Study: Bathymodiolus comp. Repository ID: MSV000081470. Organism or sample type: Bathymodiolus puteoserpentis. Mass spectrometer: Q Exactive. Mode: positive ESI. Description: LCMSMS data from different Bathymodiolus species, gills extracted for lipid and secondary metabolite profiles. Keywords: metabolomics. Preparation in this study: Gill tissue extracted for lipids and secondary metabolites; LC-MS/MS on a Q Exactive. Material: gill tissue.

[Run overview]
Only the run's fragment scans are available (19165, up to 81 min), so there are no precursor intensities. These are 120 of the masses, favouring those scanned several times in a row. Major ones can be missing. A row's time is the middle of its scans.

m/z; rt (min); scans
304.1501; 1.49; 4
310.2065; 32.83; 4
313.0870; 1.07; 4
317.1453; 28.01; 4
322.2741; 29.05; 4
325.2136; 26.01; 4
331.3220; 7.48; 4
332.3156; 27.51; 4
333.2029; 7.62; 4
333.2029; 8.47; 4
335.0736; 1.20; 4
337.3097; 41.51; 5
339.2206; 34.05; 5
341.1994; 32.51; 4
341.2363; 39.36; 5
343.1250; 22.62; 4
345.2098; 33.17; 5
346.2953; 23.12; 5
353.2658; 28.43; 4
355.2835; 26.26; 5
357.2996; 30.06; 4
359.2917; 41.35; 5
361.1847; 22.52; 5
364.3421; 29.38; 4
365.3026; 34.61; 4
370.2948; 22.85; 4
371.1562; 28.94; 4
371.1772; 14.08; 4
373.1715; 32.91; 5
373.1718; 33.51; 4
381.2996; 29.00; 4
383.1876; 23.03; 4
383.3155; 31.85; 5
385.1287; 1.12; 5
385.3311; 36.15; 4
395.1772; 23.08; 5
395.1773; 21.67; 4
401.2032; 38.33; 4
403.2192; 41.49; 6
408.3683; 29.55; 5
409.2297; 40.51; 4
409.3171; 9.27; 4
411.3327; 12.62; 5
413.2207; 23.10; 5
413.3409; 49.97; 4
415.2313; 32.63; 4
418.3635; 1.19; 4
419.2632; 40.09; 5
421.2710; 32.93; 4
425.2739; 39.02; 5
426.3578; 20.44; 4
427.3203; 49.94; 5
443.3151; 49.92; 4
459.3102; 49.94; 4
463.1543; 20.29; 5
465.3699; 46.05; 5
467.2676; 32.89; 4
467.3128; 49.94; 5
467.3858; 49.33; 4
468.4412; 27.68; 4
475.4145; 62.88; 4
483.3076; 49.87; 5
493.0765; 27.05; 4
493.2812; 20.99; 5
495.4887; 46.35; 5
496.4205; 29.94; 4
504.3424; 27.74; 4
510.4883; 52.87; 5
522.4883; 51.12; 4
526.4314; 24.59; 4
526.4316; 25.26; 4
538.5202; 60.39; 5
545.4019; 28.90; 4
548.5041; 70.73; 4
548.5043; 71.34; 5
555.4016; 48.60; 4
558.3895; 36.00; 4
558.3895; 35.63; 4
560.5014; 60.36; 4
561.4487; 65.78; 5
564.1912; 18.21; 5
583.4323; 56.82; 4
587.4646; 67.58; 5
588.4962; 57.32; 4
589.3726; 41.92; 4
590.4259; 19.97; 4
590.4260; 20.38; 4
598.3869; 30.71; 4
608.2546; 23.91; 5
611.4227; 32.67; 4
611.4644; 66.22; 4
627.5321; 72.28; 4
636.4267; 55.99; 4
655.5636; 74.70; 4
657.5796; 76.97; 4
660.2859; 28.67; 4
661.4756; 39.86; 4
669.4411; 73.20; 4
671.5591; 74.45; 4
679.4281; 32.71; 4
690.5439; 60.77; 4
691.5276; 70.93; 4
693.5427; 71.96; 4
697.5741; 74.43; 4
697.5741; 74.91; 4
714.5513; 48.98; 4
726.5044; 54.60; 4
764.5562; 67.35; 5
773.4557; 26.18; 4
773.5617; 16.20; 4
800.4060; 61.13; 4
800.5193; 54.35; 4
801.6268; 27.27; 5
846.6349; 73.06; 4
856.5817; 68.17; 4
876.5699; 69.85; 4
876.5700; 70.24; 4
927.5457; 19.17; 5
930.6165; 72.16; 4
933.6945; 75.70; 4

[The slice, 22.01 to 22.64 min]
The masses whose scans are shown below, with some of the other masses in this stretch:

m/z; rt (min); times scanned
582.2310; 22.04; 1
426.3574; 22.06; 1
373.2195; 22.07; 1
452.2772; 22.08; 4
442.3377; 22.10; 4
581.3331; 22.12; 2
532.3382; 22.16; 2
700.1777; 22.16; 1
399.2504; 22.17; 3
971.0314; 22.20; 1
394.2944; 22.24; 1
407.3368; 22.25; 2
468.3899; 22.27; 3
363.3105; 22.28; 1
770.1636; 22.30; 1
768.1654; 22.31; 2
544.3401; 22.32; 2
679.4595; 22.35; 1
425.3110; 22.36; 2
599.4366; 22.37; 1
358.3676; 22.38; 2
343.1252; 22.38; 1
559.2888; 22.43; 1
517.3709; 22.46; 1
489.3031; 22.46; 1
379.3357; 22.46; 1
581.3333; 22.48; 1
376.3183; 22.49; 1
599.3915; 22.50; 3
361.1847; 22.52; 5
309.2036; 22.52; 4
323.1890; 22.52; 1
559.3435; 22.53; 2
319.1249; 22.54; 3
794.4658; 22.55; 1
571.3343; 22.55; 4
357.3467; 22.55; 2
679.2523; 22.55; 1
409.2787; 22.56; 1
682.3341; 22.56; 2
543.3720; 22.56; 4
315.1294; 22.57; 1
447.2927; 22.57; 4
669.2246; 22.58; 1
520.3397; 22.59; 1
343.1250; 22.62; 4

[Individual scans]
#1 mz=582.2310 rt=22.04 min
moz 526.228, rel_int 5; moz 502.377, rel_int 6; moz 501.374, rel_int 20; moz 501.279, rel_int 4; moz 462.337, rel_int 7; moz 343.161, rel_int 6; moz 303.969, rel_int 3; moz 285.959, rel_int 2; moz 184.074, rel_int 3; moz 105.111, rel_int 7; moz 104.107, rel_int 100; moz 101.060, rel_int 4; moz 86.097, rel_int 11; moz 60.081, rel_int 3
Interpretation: By mass alone: 104.107 C5H14NO+, 86.097 C5H12N+. Possible markers: 104.107 (choline).

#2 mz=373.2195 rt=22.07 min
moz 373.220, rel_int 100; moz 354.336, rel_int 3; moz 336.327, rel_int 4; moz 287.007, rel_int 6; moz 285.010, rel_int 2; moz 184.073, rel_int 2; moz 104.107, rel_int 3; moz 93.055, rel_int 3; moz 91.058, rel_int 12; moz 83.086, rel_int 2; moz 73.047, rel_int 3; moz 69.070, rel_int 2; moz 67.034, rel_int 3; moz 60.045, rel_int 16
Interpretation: By mass alone: 104.107 C5H14NO+, 93.055 C3H9O3+, 83.086 C6H11+, 69.070 C5H9+. Possible markers: 104.107 (choline).

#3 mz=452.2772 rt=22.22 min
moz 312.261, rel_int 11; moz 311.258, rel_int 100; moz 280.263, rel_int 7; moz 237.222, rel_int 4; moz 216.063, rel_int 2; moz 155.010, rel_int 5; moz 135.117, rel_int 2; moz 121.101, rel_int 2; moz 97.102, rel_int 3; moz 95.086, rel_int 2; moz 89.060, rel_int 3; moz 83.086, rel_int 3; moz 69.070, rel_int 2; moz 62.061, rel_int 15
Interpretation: Level 3: LPE 16:1 | C21H42NO7P | [M+H]+.
Peak formulas, by exact mass:
  62.061 = C2H8NO+
  155.010 = C3H8O5P+
  237.222 = C16H29O+

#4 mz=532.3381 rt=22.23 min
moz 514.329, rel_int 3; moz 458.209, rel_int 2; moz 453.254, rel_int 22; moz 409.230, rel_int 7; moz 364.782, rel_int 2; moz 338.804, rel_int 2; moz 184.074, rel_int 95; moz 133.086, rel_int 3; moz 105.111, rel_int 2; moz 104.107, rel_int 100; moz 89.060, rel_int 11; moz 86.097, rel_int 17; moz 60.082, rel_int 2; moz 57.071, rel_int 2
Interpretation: Fragments are those of a lysophosphatidylcholine. Mass fits LPC 19:3, C27H50NO7P, as [M+H]+. The chain is known only by its carbons and double bonds.
Peak formulas, by exact mass:
  86.097 = C5H12N+
  104.107 = C5H14NO+
  184.074 = C5H15NO4P+

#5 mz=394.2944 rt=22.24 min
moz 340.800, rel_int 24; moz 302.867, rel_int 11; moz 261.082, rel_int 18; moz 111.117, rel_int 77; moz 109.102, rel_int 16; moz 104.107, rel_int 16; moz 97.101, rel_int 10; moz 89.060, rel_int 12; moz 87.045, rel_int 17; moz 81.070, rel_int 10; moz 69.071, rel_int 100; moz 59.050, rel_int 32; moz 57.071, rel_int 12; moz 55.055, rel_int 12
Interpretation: Ion C23H40NO4+, likely [M+NH4]+ of C23H36O4; structure open. A better scan would help confirm this. (p = 0.89).
Peak formulas, by exact mass:
  55.055 = C4H7+
  57.071 = C4H9+
  59.050 = C3H7O+
  69.071 = C5H9+
  81.070 = C6H9+
  87.045 = C4H7O2+
  97.101 = C7H13+
  109.102 = C8H13+
  111.117 = C8H15+

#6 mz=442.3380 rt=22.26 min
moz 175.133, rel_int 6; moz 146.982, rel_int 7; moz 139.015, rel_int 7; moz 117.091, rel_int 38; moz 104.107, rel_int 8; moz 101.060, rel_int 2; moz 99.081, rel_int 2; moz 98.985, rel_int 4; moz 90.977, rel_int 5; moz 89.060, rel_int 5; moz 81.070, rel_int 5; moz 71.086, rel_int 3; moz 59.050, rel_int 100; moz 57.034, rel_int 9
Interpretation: PPG (7), CC(O)COC(C)COC(C)COC(C)COC(C)COC(C)COC(C)CO or a close isomer (C21H44O8, [M+NH4]+). (p = 0.92).
Peak formulas, by exact mass:
  57.034 = C3H5O+
  59.050 = C3H7O+
  81.070 = C6H9+
  89.060 = C4H9O2+
  117.091 = C6H13O2+
  175.133 = C9H19O3+
Candidates for C21H44O8 [M+NH4]+, with the chance of each:
  PPG (7), CC(O)COC(C)COC(C)COC(C)COC(C)COC(C)COC(C)CO, p=0.33
  CC(O)COCC(C)OCC(C)OCC(C)OCC(C)OCC(C)OCC(C)O, p=0.06
  none of these, p=0.61

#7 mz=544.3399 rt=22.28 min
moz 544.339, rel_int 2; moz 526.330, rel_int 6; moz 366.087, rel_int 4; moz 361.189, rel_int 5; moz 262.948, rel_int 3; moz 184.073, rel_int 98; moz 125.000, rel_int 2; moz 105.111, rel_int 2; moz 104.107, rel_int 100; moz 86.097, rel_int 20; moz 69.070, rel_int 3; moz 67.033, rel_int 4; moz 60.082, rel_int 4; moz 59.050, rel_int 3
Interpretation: Fragments are those of a lysophosphatidylcholine. Mass fits LPC 20:4, C28H50NO7P, as [M+H]+. The chain is known only by its carbons and double bonds.
Peak formulas, by exact mass:
  60.082 = C3H10N+
  86.097 = C5H12N+
  104.107 = C5H14NO+
  184.073 = C5H15NO4P+
  526.330 = C28H49NO6P+
  544.339 = C28H51NO7P+ (precursor)

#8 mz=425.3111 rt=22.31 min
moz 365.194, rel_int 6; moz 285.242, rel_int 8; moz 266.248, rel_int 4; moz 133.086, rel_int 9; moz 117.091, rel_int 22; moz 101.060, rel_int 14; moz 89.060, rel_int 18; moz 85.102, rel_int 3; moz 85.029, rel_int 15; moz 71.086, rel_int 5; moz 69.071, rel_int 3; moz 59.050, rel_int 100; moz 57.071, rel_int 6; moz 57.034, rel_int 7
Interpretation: PPG (7), CC(O)COC(C)COC(C)COC(C)COC(C)COC(C)COC(C)CO or a close isomer (C21H44O8, [M+H]+). (p = 0.92).
Peak formulas, by exact mass:
  57.034 = C3H5O+
  57.071 = C4H9+
  59.050 = C3H7O+
  71.086 = C5H11+
  85.029 = C4H5O2+
  89.060 = C4H9O2+
  101.060 = C5H9O2+
  117.091 = C6H13O2+
  133.086 = C6H13O3+
Candidates for C21H44O8 [M+H]+, with the chance of each:
  PPG (7), CC(O)COC(C)COC(C)COC(C)COC(C)COC(C)COC(C)CO, p=0.36
  CC(O)COCC(C)OCC(C)OCC(C)OCC(C)OCC(C)OCC(C)O, p=0.03
  none of these, p=0.61

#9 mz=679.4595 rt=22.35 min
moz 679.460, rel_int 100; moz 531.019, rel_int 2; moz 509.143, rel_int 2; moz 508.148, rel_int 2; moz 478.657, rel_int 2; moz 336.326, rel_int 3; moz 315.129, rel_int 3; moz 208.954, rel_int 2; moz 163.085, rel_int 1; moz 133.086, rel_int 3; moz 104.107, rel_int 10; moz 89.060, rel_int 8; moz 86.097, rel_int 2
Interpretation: By mass alone: 133.086 C6H13O3+, 104.107 C5H14NO+, 89.060 C4H9O2+, 86.097 C5H12N+. Possible markers: 133.086 (polyethylene glycol unit), 104.107 (choline), 89.060 (polyethylene glycol unit).

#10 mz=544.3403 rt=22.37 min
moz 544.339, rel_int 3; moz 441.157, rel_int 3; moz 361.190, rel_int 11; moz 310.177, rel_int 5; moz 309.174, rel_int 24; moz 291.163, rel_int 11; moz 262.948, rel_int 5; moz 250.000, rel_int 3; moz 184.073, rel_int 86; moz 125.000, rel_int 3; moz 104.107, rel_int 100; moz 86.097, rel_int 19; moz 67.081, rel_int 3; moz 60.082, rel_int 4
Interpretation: Fragments are those of a lysophosphatidylcholine. Mass fits LPC 20:4, C28H50NO7P, as [M+H]+.
Peak formulas, by exact mass:
  86.097 = C5H12N+
  104.107 = C5H14NO+
  184.073 = C5H15NO4P+
  291.163 = C20H21NO+•
  544.339 = C28H51NO7P+ (precursor)

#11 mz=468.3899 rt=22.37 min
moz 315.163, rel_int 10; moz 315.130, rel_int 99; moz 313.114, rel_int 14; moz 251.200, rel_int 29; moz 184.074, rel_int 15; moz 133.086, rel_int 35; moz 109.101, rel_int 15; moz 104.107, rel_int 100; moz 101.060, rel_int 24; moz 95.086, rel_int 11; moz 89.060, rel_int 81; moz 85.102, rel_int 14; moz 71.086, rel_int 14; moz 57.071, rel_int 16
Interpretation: Ion formula probably C24H54NO7+. (p = 0.83). Likely class: Organooxygen compounds.
Peak formulas, by exact mass:
  57.071 = C4H9+
  71.086 = C5H11+
  85.102 = C6H13+
  95.086 = C7H11+
  101.060 = C5H9O2+
  109.101 = C8H13+
  251.200 = C16H27O2+

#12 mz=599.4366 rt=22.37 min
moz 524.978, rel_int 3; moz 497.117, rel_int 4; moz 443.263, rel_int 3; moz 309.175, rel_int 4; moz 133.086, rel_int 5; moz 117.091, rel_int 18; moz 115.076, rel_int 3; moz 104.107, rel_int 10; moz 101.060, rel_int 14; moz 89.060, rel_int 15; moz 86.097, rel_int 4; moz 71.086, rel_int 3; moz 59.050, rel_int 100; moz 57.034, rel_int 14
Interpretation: [M+H]+ of C30H62O11; a weak lead is CC(O)COC(C)COC(C)COC(C)COC(C)COCC(C)OCC(C)OCC(C)OCC(C)OCC(C)O or something close to it. (p = 0.52).
Peak formulas, by exact mass:
  57.034 = C3H5O+
  59.050 = C3H7O+
  89.060 = C4H9O2+
  101.060 = C5H9O2+
  117.091 = C6H13O2+
  133.086 = C6H13O3+

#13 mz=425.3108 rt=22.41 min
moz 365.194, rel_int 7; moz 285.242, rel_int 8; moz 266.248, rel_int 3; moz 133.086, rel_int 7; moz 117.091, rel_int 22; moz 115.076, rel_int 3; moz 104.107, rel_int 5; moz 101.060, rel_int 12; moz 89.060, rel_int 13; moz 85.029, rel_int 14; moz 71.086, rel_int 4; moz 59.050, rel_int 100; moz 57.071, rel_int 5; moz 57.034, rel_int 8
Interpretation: PPG (7), CC(O)COC(C)COC(C)COC(C)COC(C)COC(C)COC(C)CO or a close isomer (C21H44O8, [M+H]+). (p = 0.92).
Peak formulas, by exact mass:
  57.034 = C3H5O+
  57.071 = C4H9+
  59.050 = C3H7O+
  85.029 = C4H5O2+
  89.060 = C4H9O2+
  101.060 = C5H9O2+
  117.091 = C6H13O2+
  133.086 = C6H13O3+
Candidates for C21H44O8 [M+H]+, with the chance of each:
  PPG (7), CC(O)COC(C)COC(C)COC(C)COC(C)COC(C)COC(C)CO, p=0.36
  CC(O)COCC(C)OCC(C)OCC(C)OCC(C)OCC(C)OCC(C)O, p=0.03
  none of these, p=0.61

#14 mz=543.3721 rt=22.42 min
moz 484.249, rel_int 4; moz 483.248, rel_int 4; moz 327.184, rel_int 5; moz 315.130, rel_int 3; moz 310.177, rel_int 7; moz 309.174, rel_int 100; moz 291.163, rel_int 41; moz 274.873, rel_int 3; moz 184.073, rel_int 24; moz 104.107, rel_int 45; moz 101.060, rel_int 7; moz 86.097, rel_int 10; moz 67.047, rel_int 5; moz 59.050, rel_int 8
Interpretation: By mass alone: 104.107 C5H14NO+, 101.060 C5H9O2+, 86.097 C5H12N+. Possible markers: 104.107 (choline).

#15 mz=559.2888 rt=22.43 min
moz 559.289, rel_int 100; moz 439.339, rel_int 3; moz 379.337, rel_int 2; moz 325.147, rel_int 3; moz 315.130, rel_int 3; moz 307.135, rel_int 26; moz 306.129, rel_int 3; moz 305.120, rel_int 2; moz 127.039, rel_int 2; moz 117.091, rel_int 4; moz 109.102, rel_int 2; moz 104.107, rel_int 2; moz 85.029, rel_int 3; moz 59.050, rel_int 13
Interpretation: By mass alone: 127.039 C6H7O3+, 117.091 C6H13O2+, 109.102 C8H13+, 104.107 C5H14NO+, 85.029 C4H5O2+.

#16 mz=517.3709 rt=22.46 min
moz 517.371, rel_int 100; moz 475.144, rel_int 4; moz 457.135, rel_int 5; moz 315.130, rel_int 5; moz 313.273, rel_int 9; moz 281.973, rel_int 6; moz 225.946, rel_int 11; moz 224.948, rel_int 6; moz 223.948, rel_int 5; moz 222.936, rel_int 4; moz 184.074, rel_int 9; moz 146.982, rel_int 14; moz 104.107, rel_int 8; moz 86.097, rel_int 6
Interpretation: By mass alone: 104.107 C5H14NO+, 86.097 C5H12N+. Possible markers: 104.107 (choline).

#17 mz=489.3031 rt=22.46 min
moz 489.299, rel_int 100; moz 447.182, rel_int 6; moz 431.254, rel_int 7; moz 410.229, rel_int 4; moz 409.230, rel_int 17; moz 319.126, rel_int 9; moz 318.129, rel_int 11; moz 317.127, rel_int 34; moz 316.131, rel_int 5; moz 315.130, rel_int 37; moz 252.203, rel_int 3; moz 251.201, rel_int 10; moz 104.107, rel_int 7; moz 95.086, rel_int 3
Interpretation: By mass alone: 104.107 C5H14NO+, 95.086 C7H11+. Possible markers: 104.107 (choline).

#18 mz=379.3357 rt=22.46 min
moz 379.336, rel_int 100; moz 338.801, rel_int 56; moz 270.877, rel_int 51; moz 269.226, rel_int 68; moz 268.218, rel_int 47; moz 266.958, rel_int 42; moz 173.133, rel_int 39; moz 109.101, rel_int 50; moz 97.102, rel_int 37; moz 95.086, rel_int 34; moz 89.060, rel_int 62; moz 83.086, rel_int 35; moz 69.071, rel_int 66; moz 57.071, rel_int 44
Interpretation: Ion formula probably C28H43+. This spectrum alone may not be enough to confirm it.

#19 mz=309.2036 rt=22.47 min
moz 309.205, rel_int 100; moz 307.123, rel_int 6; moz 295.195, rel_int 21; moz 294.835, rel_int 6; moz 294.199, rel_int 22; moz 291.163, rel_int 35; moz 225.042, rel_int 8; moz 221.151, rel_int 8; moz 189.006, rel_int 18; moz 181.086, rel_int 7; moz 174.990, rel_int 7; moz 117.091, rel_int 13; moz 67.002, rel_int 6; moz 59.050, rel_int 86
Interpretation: Ion formula probably C16H30NaO4+. (p = 0.59).
Peak formulas, by exact mass:
  59.050 = C3H7O+
  117.091 = C6H13O2+
  221.151 = C12H22NaO2+
  309.205 = C16H30NaO4+ (precursor)

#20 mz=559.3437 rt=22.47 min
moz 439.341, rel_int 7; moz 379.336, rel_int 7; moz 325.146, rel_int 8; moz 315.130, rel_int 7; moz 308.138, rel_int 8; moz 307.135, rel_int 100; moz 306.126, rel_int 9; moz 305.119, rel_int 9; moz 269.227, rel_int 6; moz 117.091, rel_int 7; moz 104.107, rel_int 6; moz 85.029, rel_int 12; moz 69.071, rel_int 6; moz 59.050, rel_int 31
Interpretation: By mass alone: 117.091 C6H13O2+, 104.107 C5H14NO+, 85.029 C4H5O2+, 69.071 C5H9+.

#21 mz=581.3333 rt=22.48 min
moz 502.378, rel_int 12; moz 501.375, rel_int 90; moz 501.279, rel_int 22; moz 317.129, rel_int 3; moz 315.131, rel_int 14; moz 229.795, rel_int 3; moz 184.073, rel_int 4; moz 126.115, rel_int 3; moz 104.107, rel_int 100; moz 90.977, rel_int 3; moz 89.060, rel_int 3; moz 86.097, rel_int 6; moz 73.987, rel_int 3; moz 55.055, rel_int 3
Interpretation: By mass alone: 104.107 C5H14NO+, 86.097 C5H12N+. Possible markers: 104.107 (choline).

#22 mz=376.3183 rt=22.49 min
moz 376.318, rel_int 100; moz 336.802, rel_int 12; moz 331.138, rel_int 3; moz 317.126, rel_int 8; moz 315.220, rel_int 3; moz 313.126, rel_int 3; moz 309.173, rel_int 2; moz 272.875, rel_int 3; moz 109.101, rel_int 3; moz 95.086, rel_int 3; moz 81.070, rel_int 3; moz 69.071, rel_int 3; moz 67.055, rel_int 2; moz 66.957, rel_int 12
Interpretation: Ion formula C22H43NNaO2+; adduct and structure open. This ion alone may not settle the call.

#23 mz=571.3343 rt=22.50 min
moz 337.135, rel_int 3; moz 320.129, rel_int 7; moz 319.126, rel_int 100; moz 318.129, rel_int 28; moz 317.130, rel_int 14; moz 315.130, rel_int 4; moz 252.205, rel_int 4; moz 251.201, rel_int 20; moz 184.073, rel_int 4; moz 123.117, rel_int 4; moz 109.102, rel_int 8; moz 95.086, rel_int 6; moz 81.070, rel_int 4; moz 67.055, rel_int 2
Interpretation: By mass alone: 109.102 C8H13+, 95.086 C7H11+.

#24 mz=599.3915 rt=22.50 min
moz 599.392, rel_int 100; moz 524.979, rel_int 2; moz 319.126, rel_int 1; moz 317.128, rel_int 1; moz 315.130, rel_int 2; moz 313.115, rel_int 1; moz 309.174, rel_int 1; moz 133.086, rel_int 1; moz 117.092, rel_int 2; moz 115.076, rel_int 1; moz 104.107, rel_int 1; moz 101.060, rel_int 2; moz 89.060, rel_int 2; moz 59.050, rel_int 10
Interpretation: By mass alone: 133.086 C6H13O3+, 117.092 C6H13O2+, 115.076 C6H11O2+, 104.107 C5H14NO+, 101.060 C5H9O2+, 89.060 C4H9O2+. Possible markers: 89.060 (polyethylene glycol unit).

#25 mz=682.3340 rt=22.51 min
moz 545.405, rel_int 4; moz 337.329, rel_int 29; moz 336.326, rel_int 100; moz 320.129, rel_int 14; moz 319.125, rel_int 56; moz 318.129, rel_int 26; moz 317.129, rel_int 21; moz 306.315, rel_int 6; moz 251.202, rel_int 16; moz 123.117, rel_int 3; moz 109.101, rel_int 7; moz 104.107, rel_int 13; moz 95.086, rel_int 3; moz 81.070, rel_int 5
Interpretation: By mass alone: 109.101 C8H13+, 104.107 C5H14NO+.

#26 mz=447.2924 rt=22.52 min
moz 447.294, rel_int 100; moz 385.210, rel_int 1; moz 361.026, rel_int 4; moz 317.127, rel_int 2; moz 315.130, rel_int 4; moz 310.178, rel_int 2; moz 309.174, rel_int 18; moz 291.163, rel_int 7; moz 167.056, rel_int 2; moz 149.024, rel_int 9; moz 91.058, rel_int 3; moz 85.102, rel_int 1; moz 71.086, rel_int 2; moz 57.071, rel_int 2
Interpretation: Ion formula C21H44NaO8+; adduct and structure open. This ion alone may not settle the call.

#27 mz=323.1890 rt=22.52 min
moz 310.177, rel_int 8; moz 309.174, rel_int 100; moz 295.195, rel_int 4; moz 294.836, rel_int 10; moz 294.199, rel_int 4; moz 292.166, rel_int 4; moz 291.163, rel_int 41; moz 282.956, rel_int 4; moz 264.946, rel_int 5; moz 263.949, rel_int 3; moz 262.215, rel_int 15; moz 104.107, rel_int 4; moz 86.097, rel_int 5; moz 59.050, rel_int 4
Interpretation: Tentative formulas, best first: C15H31O5S+, score 0.33. Losses from the precursor: CH4O to 291.163.

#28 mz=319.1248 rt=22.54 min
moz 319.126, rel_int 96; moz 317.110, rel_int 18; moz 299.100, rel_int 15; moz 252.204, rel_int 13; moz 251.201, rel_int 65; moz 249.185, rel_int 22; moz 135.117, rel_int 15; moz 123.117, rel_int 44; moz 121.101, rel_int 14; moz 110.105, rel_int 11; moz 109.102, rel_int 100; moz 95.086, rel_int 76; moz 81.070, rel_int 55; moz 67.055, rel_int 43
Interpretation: By mass alone: 135.117 C10H15+, 123.117 C9H15+, 121.101 C9H13+, 109.102 C8H13+, 95.086 C7H11+, 81.070 C6H9+, 67.055 C5H7+.

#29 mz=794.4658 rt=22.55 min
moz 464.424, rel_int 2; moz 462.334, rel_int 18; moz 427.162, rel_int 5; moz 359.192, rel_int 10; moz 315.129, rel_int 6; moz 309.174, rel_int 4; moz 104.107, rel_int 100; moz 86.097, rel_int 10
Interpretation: By mass alone: 104.107 C5H14NO+, 86.097 C5H12N+. Possible markers: 104.107 (choline).

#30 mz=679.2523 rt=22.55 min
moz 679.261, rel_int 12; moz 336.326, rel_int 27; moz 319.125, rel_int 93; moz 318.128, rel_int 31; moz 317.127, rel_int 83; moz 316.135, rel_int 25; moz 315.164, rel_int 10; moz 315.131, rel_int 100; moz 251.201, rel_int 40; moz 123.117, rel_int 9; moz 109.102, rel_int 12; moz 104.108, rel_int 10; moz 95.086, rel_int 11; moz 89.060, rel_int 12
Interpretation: By mass alone: 123.117 C9H15+, 109.102 C8H13+, 104.108 C5H14NO+, 95.086 C7H11+, 89.060 C4H9O2+.

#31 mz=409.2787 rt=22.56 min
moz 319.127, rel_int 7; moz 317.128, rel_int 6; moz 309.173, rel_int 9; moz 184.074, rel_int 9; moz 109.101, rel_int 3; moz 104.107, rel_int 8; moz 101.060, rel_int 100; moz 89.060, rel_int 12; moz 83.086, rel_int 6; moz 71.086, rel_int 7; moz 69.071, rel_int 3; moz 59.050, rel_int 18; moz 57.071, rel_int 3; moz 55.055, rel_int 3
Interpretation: Ion C20H41O8+, likely [M+H]+ of C20H40O8; structure open. (p = 0.92). Likely class: Carboxylic acids and derivatives.
Peak formulas, by exact mass:
  59.050 = C3H7O+
  71.086 = C5H11+
  83.086 = C6H11+
  89.060 = C4H9O2+
  101.060 = C5H9O2+

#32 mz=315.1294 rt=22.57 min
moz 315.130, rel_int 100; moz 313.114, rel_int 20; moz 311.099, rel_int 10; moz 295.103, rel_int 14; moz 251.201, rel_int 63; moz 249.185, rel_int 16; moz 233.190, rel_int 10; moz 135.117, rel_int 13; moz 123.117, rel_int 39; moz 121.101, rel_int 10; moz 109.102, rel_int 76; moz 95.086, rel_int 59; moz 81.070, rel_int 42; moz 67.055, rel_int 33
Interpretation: By mass alone: 109.102 C8H13+, 95.086 C7H11+, 81.070 C6H9+, 67.055 C5H7+.

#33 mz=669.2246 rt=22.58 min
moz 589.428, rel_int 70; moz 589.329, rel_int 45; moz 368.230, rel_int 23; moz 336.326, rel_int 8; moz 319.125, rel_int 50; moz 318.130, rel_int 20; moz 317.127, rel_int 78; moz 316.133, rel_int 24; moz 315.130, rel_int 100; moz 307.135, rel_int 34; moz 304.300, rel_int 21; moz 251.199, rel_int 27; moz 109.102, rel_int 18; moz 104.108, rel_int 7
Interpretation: By mass alone: 109.102 C8H13+, 104.108 C5H14NO+.

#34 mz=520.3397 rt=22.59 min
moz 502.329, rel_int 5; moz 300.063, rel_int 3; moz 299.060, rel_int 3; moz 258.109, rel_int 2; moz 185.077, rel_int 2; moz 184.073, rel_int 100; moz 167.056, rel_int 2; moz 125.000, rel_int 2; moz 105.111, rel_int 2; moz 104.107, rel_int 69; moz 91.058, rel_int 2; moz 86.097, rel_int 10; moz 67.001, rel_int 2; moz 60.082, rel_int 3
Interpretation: Level 3: LPC 18:2 | C26H50NO7P | [M+H]+. Double-bond position and branching are not determined.
Peak formulas, by exact mass:
  86.097 = C5H12N+
  104.107 = C5H14NO+
  184.073 = C5H15NO4P+
  502.329 = C26H49NO6P+

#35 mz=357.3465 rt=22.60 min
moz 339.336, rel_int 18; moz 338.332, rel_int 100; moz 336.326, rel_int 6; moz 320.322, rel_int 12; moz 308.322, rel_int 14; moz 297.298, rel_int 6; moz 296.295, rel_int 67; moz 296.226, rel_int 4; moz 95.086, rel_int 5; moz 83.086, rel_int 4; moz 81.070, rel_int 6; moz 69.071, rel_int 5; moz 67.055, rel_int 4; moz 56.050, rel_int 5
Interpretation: By mass alone: 81.070 C6H9+, 69.071 C5H9+.

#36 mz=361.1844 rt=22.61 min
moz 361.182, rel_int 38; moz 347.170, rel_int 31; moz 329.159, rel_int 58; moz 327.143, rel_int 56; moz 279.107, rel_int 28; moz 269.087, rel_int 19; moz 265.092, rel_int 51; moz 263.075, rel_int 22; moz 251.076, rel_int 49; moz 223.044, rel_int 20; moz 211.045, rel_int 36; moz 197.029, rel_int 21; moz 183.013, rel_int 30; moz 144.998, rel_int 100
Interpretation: Losses from the precursor: CH4O to 329.159.

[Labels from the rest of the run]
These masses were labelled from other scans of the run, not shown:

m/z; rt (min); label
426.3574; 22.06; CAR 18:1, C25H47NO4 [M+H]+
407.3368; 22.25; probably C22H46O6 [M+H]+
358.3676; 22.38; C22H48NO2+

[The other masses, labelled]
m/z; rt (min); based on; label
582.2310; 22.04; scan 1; unknown
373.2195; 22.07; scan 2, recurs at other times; unknown (perhaps background, or a peak's tail)
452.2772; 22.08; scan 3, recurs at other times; LPE 16:1, C21H42NO7P [M+H]+ (perhaps background, or a peak's tail)
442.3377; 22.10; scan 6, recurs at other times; PPG (7) or an isomer, C21H44O8 [M+NH4]+, usually a lab contaminant (perhaps background, or a peak's tail)
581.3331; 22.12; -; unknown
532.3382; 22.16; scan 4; LPC 19:3, C27H50NO7P [M+H]+
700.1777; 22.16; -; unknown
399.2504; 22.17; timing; probably [M+Na]+ of the molecule that gives 394.2944 (C23H36O4)
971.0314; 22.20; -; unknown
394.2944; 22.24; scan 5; probably C23H36O4 [M+NH4]+
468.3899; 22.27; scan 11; tentatively C24H54NO7+
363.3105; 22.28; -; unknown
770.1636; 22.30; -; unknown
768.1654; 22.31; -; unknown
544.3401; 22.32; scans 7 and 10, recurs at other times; LPC 20:4, C28H50NO7P [M+H]+ (perhaps background, or a peak's tail)
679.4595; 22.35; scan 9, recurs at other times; unknown (perhaps background, or a peak's tail)
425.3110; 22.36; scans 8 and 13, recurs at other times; PPG (7) or an isomer, C21H44O8 [M+H]+, usually a lab contaminant (perhaps background, or a peak's tail)
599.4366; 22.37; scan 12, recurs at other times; tentatively CC(O)COC(C)COC(C)COC(C)COC(C)COCC(C)OCC(C)OCC(C)OCC(C)OCC(C)O or an isomer, C30H62O11 [M+H]+, usually a lab contaminant (perhaps background, or a peak's tail)
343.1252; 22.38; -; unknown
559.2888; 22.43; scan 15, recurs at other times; unknown (perhaps background, or a peak's tail)
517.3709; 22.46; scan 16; unknown
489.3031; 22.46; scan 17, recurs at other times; unknown (perhaps background, or a peak's tail)
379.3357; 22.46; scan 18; tentatively C28H43+
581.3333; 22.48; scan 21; unknown
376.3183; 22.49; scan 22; probably C22H43NNaO2+
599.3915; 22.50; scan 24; unknown
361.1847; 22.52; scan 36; unknown
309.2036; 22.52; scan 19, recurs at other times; tentatively C16H30NaO4+ (perhaps background, or a peak's tail)
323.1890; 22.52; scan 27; unknown
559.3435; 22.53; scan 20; unknown
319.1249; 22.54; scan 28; unknown
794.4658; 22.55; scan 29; unknown
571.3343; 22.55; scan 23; unknown
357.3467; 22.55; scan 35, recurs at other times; unknown (perhaps background, or a peak's tail)
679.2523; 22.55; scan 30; unknown
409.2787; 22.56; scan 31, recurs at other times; probably C20H40O8 [M+H]+ (perhaps background, or a peak's tail)
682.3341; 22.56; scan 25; unknown
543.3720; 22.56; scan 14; unknown
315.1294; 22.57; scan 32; unknown
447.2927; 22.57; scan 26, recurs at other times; probably C21H44NaO8+ (perhaps background, or a peak's tail)
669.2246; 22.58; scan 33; unknown
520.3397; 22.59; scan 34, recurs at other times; LPC 18:2, C26H50NO7P [M+H]+ (perhaps background, or a peak's tail)
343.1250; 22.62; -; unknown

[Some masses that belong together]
- At 22.24 min, 2 masses probably come from one molecule, C23H36O4: 394.2944 [M+NH4]+ and 399.2504 [M+Na]+.